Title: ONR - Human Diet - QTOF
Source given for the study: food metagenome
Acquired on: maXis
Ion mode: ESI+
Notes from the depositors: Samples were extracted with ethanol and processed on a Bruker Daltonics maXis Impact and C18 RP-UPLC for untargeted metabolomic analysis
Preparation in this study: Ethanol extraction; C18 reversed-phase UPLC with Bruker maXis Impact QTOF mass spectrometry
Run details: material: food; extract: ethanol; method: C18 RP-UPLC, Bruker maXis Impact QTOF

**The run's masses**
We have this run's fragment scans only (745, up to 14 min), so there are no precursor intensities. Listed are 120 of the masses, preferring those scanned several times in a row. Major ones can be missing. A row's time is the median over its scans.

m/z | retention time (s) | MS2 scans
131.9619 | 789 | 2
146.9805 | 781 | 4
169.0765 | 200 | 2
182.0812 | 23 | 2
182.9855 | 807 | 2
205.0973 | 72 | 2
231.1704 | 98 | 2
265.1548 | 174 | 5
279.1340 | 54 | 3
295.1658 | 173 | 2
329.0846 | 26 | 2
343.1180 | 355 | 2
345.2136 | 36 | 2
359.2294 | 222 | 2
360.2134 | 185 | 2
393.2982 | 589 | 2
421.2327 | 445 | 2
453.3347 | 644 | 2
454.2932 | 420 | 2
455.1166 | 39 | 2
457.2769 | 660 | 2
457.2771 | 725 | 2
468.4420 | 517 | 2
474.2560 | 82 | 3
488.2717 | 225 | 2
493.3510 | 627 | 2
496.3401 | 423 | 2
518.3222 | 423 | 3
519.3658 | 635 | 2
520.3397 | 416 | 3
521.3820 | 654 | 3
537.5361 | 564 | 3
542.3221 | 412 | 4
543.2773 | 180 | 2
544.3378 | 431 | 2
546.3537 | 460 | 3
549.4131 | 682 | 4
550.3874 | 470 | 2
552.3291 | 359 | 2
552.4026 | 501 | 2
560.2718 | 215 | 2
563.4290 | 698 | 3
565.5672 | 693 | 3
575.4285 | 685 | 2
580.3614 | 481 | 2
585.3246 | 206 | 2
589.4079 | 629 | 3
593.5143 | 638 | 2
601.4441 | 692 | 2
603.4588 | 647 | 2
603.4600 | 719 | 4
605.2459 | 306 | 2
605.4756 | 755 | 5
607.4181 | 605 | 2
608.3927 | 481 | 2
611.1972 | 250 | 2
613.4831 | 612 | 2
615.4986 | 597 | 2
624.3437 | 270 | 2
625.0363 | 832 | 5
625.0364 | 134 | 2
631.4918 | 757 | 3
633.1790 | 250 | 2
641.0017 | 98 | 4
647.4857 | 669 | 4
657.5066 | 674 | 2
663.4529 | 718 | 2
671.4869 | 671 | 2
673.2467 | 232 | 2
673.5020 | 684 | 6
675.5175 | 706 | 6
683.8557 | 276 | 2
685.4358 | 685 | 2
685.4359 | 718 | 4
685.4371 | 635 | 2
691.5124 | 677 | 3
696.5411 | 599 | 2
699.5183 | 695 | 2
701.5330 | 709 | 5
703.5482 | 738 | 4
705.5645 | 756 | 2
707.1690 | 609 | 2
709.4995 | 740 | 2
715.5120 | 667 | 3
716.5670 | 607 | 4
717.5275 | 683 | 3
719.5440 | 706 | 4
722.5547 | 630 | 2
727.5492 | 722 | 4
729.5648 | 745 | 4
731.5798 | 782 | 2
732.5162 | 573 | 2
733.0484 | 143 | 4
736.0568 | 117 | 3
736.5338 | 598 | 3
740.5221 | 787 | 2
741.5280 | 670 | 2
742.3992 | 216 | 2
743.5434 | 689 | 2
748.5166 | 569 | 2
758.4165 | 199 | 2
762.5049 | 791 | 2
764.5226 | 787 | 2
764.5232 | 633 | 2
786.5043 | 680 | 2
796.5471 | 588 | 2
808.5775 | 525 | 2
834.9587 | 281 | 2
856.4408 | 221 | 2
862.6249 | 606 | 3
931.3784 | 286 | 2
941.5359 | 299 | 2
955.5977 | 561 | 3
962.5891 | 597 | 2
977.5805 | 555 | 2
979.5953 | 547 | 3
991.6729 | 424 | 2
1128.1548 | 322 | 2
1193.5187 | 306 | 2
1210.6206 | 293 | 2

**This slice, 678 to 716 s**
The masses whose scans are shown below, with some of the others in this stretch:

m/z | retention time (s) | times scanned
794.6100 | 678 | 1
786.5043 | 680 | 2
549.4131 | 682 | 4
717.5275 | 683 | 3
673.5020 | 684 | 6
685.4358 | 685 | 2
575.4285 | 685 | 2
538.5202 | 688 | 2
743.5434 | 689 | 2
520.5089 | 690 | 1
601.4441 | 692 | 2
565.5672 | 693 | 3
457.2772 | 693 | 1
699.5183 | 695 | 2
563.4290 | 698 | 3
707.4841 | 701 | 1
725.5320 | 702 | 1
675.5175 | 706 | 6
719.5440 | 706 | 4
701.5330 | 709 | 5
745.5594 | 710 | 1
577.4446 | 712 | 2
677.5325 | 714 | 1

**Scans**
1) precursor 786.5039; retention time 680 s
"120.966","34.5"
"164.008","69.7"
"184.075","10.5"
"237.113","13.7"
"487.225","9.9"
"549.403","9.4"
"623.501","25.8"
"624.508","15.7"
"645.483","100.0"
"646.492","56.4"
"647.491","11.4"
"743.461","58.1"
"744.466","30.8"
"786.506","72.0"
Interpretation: Composition C43H74NNaO8P+; not identified further.

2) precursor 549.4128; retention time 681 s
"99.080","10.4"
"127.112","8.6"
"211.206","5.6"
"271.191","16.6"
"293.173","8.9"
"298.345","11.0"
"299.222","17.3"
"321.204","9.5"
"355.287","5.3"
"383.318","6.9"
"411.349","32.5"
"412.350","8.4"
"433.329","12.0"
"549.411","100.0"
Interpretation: Ion formula probably C31H58NaO6+.
Assigned peaks: 549.411 = C31H58NaO6+ precursor | 433.329 = C25H46NaO4+ | 411.349 = C25H47O4+ | 321.204 = C17H30NaO4+ | 299.222 = C17H31O4+ | 293.173 = C15H26NaO4+ | 271.191 = C15H27O4+ | 211.206 = C14H27O+ | 127.112 = C8H15O+ | 99.080 = C6H11O+

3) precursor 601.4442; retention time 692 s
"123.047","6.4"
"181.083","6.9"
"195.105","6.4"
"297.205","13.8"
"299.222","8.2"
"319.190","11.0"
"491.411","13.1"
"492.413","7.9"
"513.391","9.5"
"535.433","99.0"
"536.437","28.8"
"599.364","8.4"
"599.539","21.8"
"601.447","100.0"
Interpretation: Ion formula probably C35H62NaO6+.
Assigned peaks: 601.447 = C35H62NaO6+ precursor | 535.433 = C31H60NaO5+ (C4H2O lost) | 513.391 = C31H54NaO4+ (C4H8O2 lost) | 491.411 = C31H55O4+ | 319.190 = C17H28NaO4+ | 299.222 = C17H31O4+ | 181.083 = C8H14NaO3+

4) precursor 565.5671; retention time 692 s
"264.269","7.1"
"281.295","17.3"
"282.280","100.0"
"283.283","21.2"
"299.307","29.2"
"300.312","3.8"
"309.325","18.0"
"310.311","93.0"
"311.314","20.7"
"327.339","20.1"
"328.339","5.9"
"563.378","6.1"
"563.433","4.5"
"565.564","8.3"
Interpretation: Tentatively N-[2-(hexadecanoylamino)ethyl]octadecanamide, CCCCCCCCCCCCCCCCCC(=O)NCCNC(=O)CCCCCCCCCCCCCCC or a related isomer (C36H72N2O2, [M+H]+). (p = 0.52). Class: Fatty Acyls.
Assigned peaks: 565.564 = C36H73N2O2+ precursor | 327.339 = C20H43N2O+ | 310.311 = C20H40NO+ | 299.307 = C18H39N2O+ | 282.280 = C18H36NO+ | 281.295 = C18H37N2+ | 264.269 = C18H34N+
Chance of each structure for C36H72N2O2 [M+H]+: N-[2-(hexadecanoylamino)ethyl]octadecanamide, CCCCCCCCCCCCCCCCCC(=O)NCCNC(=O)CCCCCCCCCCCCCCC (48%) | something else (52%)

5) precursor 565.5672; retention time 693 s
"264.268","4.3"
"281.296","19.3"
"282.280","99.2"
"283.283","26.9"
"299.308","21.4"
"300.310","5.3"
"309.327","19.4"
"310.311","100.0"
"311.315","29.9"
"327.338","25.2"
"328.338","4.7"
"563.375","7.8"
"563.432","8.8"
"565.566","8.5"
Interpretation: Tentatively N-[2-(hexadecanoylamino)ethyl]octadecanamide, CCCCCCCCCCCCCCCCCC(=O)NCCNC(=O)CCCCCCCCCCCCCCC or a related isomer (C36H72N2O2, [M+H]+). (p = 0.52).
Assigned peaks: 565.566 = C36H73N2O2+ precursor | 327.338 = C20H43N2O+ | 310.311 = C20H40NO+ | 309.327 = C20H41N2+ | 282.280 = C18H36NO+ | 281.296 = C18H37N2+
Chance of each structure for C36H72N2O2 [M+H]+: N-[2-(hexadecanoylamino)ethyl]octadecanamide, CCCCCCCCCCCCCCCCCC(=O)NCCNC(=O)CCCCCCCCCCCCCCC (48%) | something else (52%)

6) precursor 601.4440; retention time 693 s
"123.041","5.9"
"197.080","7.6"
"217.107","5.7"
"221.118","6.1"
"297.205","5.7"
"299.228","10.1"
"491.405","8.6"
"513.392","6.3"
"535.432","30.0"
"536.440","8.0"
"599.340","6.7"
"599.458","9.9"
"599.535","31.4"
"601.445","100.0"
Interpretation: Composition C35H62NaO6+; not identified further. This scan alone may not settle the call.

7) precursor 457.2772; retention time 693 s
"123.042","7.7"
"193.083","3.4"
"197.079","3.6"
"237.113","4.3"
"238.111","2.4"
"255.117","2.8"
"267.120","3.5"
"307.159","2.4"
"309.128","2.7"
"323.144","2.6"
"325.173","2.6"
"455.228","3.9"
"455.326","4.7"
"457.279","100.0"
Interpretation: Ion formula probably C22H42NaO8+. This scan alone may not settle the call.

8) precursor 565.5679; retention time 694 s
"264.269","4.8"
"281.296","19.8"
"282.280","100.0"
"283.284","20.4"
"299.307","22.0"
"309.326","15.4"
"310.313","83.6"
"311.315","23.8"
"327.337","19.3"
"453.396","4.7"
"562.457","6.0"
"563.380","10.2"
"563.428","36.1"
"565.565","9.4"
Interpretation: Ion formula probably C36H73N2O2+. (p = 0.59).
Assigned peaks: 565.565 = C36H73N2O2+ precursor | 327.337 = C20H43N2O+ | 309.326 = C20H41N2+ | 299.307 = C18H39N2O+ | 282.280 = C18H36NO+ | 281.296 = C18H37N2+ | 264.269 = C18H34N+
Chance of each structure for C36H72N2O2 [M+H]+: N-[2-(hexadecanoylamino)ethyl]octadecanamide, CCCCCCCCCCCCCCCCCC(=O)NCCNC(=O)CCCCCCCCCCCCCCC (23%) | N-[4-(hexadecanoylamino)butyl]hexadecanamide, CCCCCCCCCCCCCCCC(=O)NCCCCNC(=O)CCCCCCCCCCCCCCC (5%) | something else (72%)

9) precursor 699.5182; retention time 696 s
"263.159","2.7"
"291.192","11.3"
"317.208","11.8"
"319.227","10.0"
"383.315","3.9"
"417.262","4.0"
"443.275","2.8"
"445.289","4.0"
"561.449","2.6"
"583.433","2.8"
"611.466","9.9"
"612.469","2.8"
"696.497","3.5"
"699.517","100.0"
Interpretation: Ion formula probably C41H72NaO7+.

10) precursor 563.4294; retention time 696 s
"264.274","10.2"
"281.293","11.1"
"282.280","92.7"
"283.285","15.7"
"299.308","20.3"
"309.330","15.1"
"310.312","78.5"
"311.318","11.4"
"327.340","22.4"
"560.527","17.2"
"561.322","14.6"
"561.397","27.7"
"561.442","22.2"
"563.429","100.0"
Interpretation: Ion formula probably C32H60NaO6+. This scan alone may not settle the call. Much of the strong signal is not assigned to this ion.

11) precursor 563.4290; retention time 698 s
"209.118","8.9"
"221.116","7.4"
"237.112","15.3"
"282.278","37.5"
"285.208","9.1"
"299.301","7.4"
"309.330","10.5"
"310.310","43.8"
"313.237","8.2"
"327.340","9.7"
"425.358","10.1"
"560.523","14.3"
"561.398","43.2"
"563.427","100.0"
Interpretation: Composition C32H60NaO6+; not identified further. This scan alone may not settle the call.

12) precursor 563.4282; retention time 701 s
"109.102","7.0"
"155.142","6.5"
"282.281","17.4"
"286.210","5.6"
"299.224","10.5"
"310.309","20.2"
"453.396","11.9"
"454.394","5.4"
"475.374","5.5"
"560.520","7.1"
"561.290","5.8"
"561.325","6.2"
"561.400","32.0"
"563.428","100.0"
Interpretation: Composition C32H60NaO6+; not identified further. This scan alone may not settle the call.

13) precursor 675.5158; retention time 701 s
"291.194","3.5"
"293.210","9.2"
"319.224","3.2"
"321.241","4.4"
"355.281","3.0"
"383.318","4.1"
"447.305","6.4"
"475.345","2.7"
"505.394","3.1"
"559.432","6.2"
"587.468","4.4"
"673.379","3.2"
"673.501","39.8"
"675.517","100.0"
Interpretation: Ion formula probably C39H72NaO7+. This scan alone may not settle the call.

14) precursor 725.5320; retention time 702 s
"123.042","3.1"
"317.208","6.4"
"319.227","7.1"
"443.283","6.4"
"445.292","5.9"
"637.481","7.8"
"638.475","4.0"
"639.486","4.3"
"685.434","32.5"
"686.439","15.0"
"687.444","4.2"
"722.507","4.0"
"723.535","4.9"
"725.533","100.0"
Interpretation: Ion formula probably C43H74NaO7+. This scan alone may not settle the call.

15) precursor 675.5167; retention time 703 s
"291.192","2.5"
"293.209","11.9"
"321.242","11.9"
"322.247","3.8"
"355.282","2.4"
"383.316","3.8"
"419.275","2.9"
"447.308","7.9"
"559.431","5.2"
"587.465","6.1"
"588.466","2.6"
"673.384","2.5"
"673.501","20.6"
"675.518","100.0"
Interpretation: Composition C39H72NaO7+; not identified further. (p = 0.91). Class: Glycerolipids.
Assigned peaks: 675.518 = C39H72NaO7+ precursor | 587.465 = C35H64NaO5+ (C4H8O2 lost) | 447.308 = C25H44NaO5+ | 383.316 = C23H43O4+ | 355.282 = C19H40NaO4+ | 321.242 = C18H34NaO3+ | 293.209 = C16H30NaO3+

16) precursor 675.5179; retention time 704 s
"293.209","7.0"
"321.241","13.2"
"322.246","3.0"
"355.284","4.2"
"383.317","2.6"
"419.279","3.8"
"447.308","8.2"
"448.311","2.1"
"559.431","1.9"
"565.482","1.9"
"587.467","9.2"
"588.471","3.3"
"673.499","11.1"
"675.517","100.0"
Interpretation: Ion formula probably C39H72NaO7+.
Assigned peaks: 675.517 = C39H72NaO7+ precursor | 447.308 = C25H44NaO5+ | 383.317 = C23H43O4+ | 355.284 = C21H39O4+ | 321.241 = C18H34NaO3+ | 293.209 = C16H30NaO3+

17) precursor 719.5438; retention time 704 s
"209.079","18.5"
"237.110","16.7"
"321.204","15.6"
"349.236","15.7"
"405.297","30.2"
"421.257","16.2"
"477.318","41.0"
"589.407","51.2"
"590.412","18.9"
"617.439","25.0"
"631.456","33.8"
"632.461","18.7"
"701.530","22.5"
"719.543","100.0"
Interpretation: Ion formula probably C41H76NaO8+. This ion alone may not settle the call. (p = 0.68).
Assigned peaks: 719.543 = C41H76NaO8+ precursor | 632.461 = C36H65NaO7+• | 631.456 = C36H64NaO7+ (C5H12O lost) | 617.439 = C35H62NaO7+ | 589.407 = C33H58NaO7+ | 477.318 = C26H46NaO6+ | 421.257 = C22H38NaO6+ | 405.297 = C23H42NaO4+ | 349.236 = C19H34NaO4+ | 321.204 = C17H30NaO4+ | 237.110 = C11H18NaO4+ | 209.079 = C9H14NaO4+

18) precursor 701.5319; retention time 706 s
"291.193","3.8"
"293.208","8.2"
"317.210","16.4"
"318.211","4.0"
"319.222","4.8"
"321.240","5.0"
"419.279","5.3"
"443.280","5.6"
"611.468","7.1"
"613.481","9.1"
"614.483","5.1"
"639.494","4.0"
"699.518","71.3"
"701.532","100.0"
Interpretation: Ion formula probably C41H74NaO7+. This scan alone may not settle the call.

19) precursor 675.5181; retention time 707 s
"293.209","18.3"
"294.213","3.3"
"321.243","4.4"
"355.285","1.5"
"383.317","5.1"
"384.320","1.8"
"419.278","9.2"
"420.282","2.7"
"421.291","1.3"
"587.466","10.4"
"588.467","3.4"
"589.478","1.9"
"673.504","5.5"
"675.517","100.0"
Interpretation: Ion formula probably C39H72NaO7+.
Assigned peaks: 675.517 = C39H72NaO7+ precursor | 419.278 = C23H40NaO5+ | 383.317 = C23H43O4+ | 355.285 = C21H39O4+ | 321.243 = C20H33O3+ | 293.209 = C16H30NaO3+

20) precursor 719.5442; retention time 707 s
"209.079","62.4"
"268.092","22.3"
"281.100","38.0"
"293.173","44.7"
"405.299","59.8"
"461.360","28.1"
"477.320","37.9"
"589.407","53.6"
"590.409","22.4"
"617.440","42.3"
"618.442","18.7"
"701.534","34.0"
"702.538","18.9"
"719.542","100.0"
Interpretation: Ion formula probably C41H76NaO8+. (p = 0.54).
Assigned peaks: 719.542 = C41H76NaO8+ precursor | 701.534 = C41H74NaO7+ (H2O lost) | 617.440 = C35H62NaO7+ | 589.407 = C33H58NaO7+ | 477.320 = C26H46NaO6+ | 461.360 = C27H50NaO4+ | 293.173 = C15H26NaO4+ | 281.100 = C12H18NaO6+ | 209.079 = C9H14NaO4+

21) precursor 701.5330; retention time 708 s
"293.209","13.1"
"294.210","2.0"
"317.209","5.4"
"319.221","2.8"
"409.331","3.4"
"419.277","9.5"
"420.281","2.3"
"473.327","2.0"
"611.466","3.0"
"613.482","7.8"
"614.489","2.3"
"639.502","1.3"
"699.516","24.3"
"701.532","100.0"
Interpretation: Ion formula probably C41H74NaO7+. (p = 0.82).
Assigned peaks: 701.532 = C41H74NaO7+ precursor | 419.277 = C23H40NaO5+ | 317.209 = C18H30NaO3+ | 293.209 = C16H30NaO3+

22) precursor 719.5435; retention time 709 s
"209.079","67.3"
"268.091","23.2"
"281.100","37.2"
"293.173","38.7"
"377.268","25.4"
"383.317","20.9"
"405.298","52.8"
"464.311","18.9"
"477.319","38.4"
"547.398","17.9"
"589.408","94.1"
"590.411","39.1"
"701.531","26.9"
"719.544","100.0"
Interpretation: Ion formula probably C41H76NaO8+. (p = 0.54).
Assigned peaks: 719.544 = C41H76NaO8+ precursor | 701.531 = C41H74NaO7+ (H2O lost) | 589.408 = C33H58NaO7+ | 547.398 = C31H56NaO6+ | 477.319 = C26H46NaO6+ | 405.298 = C23H42NaO4+ | 383.317 = C23H43O4+ | 293.173 = C15H26NaO4+ | 281.100 = C12H18NaO6+ | 209.079 = C9H14NaO4+

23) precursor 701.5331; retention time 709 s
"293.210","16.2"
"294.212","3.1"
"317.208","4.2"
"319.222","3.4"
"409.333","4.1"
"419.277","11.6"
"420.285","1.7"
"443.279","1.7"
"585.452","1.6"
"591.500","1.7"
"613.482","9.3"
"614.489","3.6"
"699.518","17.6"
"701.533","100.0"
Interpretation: Ion formula probably C41H74NaO7+. (p = 0.82). Class: Glycerolipids.
Assigned peaks: 701.533 = C41H74NaO7+ precursor | 614.489 = C37H67NaO5+• | 591.500 = C37H67O5+ | 585.452 = C35H62NaO5+ | 443.279 = C25H40NaO5+ | 419.277 = C23H40NaO5+ | 409.333 = C25H45O4+ | 317.208 = C18H30NaO3+ | 293.210 = C16H30NaO3+

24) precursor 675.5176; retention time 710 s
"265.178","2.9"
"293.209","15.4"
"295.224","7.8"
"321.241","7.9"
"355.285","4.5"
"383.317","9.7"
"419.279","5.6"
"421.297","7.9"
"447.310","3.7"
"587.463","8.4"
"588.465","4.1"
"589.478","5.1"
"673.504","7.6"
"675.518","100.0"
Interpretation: Ion formula probably C39H72NaO7+.
Assigned peaks: 675.518 = C39H72NaO7+ precursor | 447.310 = C25H44NaO5+ | 419.279 = C23H40NaO5+ | 383.317 = C23H43O4+ | 355.285 = C21H39O4+ | 321.241 = C18H34NaO3+ | 295.224 = C16H32NaO3+ | 293.209 = C16H30NaO3+ | 265.178 = C14H26NaO3+

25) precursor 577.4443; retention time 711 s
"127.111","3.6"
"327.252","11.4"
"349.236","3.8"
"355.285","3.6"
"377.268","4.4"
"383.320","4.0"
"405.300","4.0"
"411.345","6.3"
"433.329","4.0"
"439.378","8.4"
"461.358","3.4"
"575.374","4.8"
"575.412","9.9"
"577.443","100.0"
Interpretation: Ion C33H62NaO6+, likely [M+Na]+ of C33H62O6; structure open.

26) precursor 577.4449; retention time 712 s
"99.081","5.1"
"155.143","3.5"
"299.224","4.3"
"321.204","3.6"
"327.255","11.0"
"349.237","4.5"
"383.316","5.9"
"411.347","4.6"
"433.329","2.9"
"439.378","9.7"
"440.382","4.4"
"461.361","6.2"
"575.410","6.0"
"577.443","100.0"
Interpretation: Composition C33H62NaO6+; not identified further. (p = 0.98). Class: Glycerolipids.
Assigned peaks: 577.443 = C33H62NaO6+ precursor | 461.361 = C27H50NaO4+ | 433.329 = C25H46NaO4+ | 411.347 = C25H47O4+ | 383.316 = C23H43O4+ | 321.204 = C17H30NaO4+ | 155.143 = C10H19O+ | 99.081 = C6H11O+

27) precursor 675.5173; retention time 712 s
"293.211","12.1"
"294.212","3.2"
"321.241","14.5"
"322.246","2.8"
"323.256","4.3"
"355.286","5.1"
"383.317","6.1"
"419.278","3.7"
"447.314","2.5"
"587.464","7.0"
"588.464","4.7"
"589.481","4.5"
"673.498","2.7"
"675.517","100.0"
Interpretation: Ion formula probably C39H72NaO7+.
Assigned peaks: 675.517 = C39H72NaO7+ precursor | 589.481 = C35H66NaO5+ (C4H6O2 lost) | 587.464 = C35H64NaO5+ (C4H8O2 lost) | 419.278 = C23H40NaO5+ | 383.317 = C23H43O4+ | 355.286 = C21H39O4+ | 323.256 = C18H36NaO3+ | 321.241 = C18H34NaO3+ | 293.211 = C18H29O3+

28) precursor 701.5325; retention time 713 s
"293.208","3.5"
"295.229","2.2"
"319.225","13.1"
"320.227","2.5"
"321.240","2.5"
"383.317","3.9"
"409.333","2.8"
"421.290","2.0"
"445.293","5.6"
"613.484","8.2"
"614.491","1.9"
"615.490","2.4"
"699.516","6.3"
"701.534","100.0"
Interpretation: Ion formula probably C41H74NaO7+.
Assigned peaks: 701.534 = C41H74NaO7+ precursor | 614.491 = C39H66O5+• | 613.484 = C39H65O5+ | 445.293 = C25H42NaO5+ | 409.333 = C25H45O4+ | 383.317 = C23H43O4+ | 321.240 = C18H34NaO3+ | 319.225 = C18H32NaO3+

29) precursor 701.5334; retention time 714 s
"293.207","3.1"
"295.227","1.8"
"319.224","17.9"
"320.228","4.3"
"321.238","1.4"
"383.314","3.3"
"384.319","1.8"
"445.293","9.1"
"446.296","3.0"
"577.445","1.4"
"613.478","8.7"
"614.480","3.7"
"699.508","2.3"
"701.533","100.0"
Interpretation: Ion formula probably C41H74NaO7+.
Assigned peaks: 701.533 = C41H74NaO7+ precursor | 577.445 = C33H62NaO6+ | 445.293 = C25H42NaO5+ | 383.314 = C21H44NaO4+ | 319.224 = C18H32NaO3+ | 295.227 = C18H31O3+

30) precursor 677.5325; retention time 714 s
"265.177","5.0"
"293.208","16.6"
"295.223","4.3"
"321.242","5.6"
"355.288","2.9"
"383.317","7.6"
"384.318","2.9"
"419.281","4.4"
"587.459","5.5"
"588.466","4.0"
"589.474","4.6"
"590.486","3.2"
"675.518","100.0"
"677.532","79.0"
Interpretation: Ion formula probably C39H74NaO7+.

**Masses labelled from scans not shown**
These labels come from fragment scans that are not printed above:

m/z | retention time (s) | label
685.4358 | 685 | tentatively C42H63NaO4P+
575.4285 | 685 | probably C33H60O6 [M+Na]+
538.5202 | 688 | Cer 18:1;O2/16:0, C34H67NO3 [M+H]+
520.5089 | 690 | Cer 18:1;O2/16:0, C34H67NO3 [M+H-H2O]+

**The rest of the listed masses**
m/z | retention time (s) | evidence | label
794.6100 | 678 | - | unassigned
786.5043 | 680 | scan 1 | probably C43H74NNaO8P+
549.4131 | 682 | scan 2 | tentatively C31H58NaO6+
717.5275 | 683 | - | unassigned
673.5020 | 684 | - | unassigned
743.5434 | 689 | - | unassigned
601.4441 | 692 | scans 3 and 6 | tentatively C35H62NaO6+
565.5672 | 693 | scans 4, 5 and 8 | tentatively N-[2-(hexadecanoylamino)ethyl]octadecanamide or an isomer, C36H72N2O2 [M+H]+, usually a lab contaminant
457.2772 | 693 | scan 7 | tentatively C22H42NaO8+
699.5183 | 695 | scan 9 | tentatively C41H72NaO7+
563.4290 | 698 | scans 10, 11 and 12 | tentatively C32H60NaO6+ (the spectrum may be mixed)
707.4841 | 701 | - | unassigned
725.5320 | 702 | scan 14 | tentatively C43H74NaO7+
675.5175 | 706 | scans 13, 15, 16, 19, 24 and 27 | tentatively C39H72NaO7+
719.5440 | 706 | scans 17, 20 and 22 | tentatively C41H76NaO8+
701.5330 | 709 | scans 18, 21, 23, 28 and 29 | tentatively C41H74NaO7+
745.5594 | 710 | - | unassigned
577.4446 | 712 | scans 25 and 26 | probably C33H62O6 [M+Na]+
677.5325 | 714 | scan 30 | tentatively C39H74NaO7+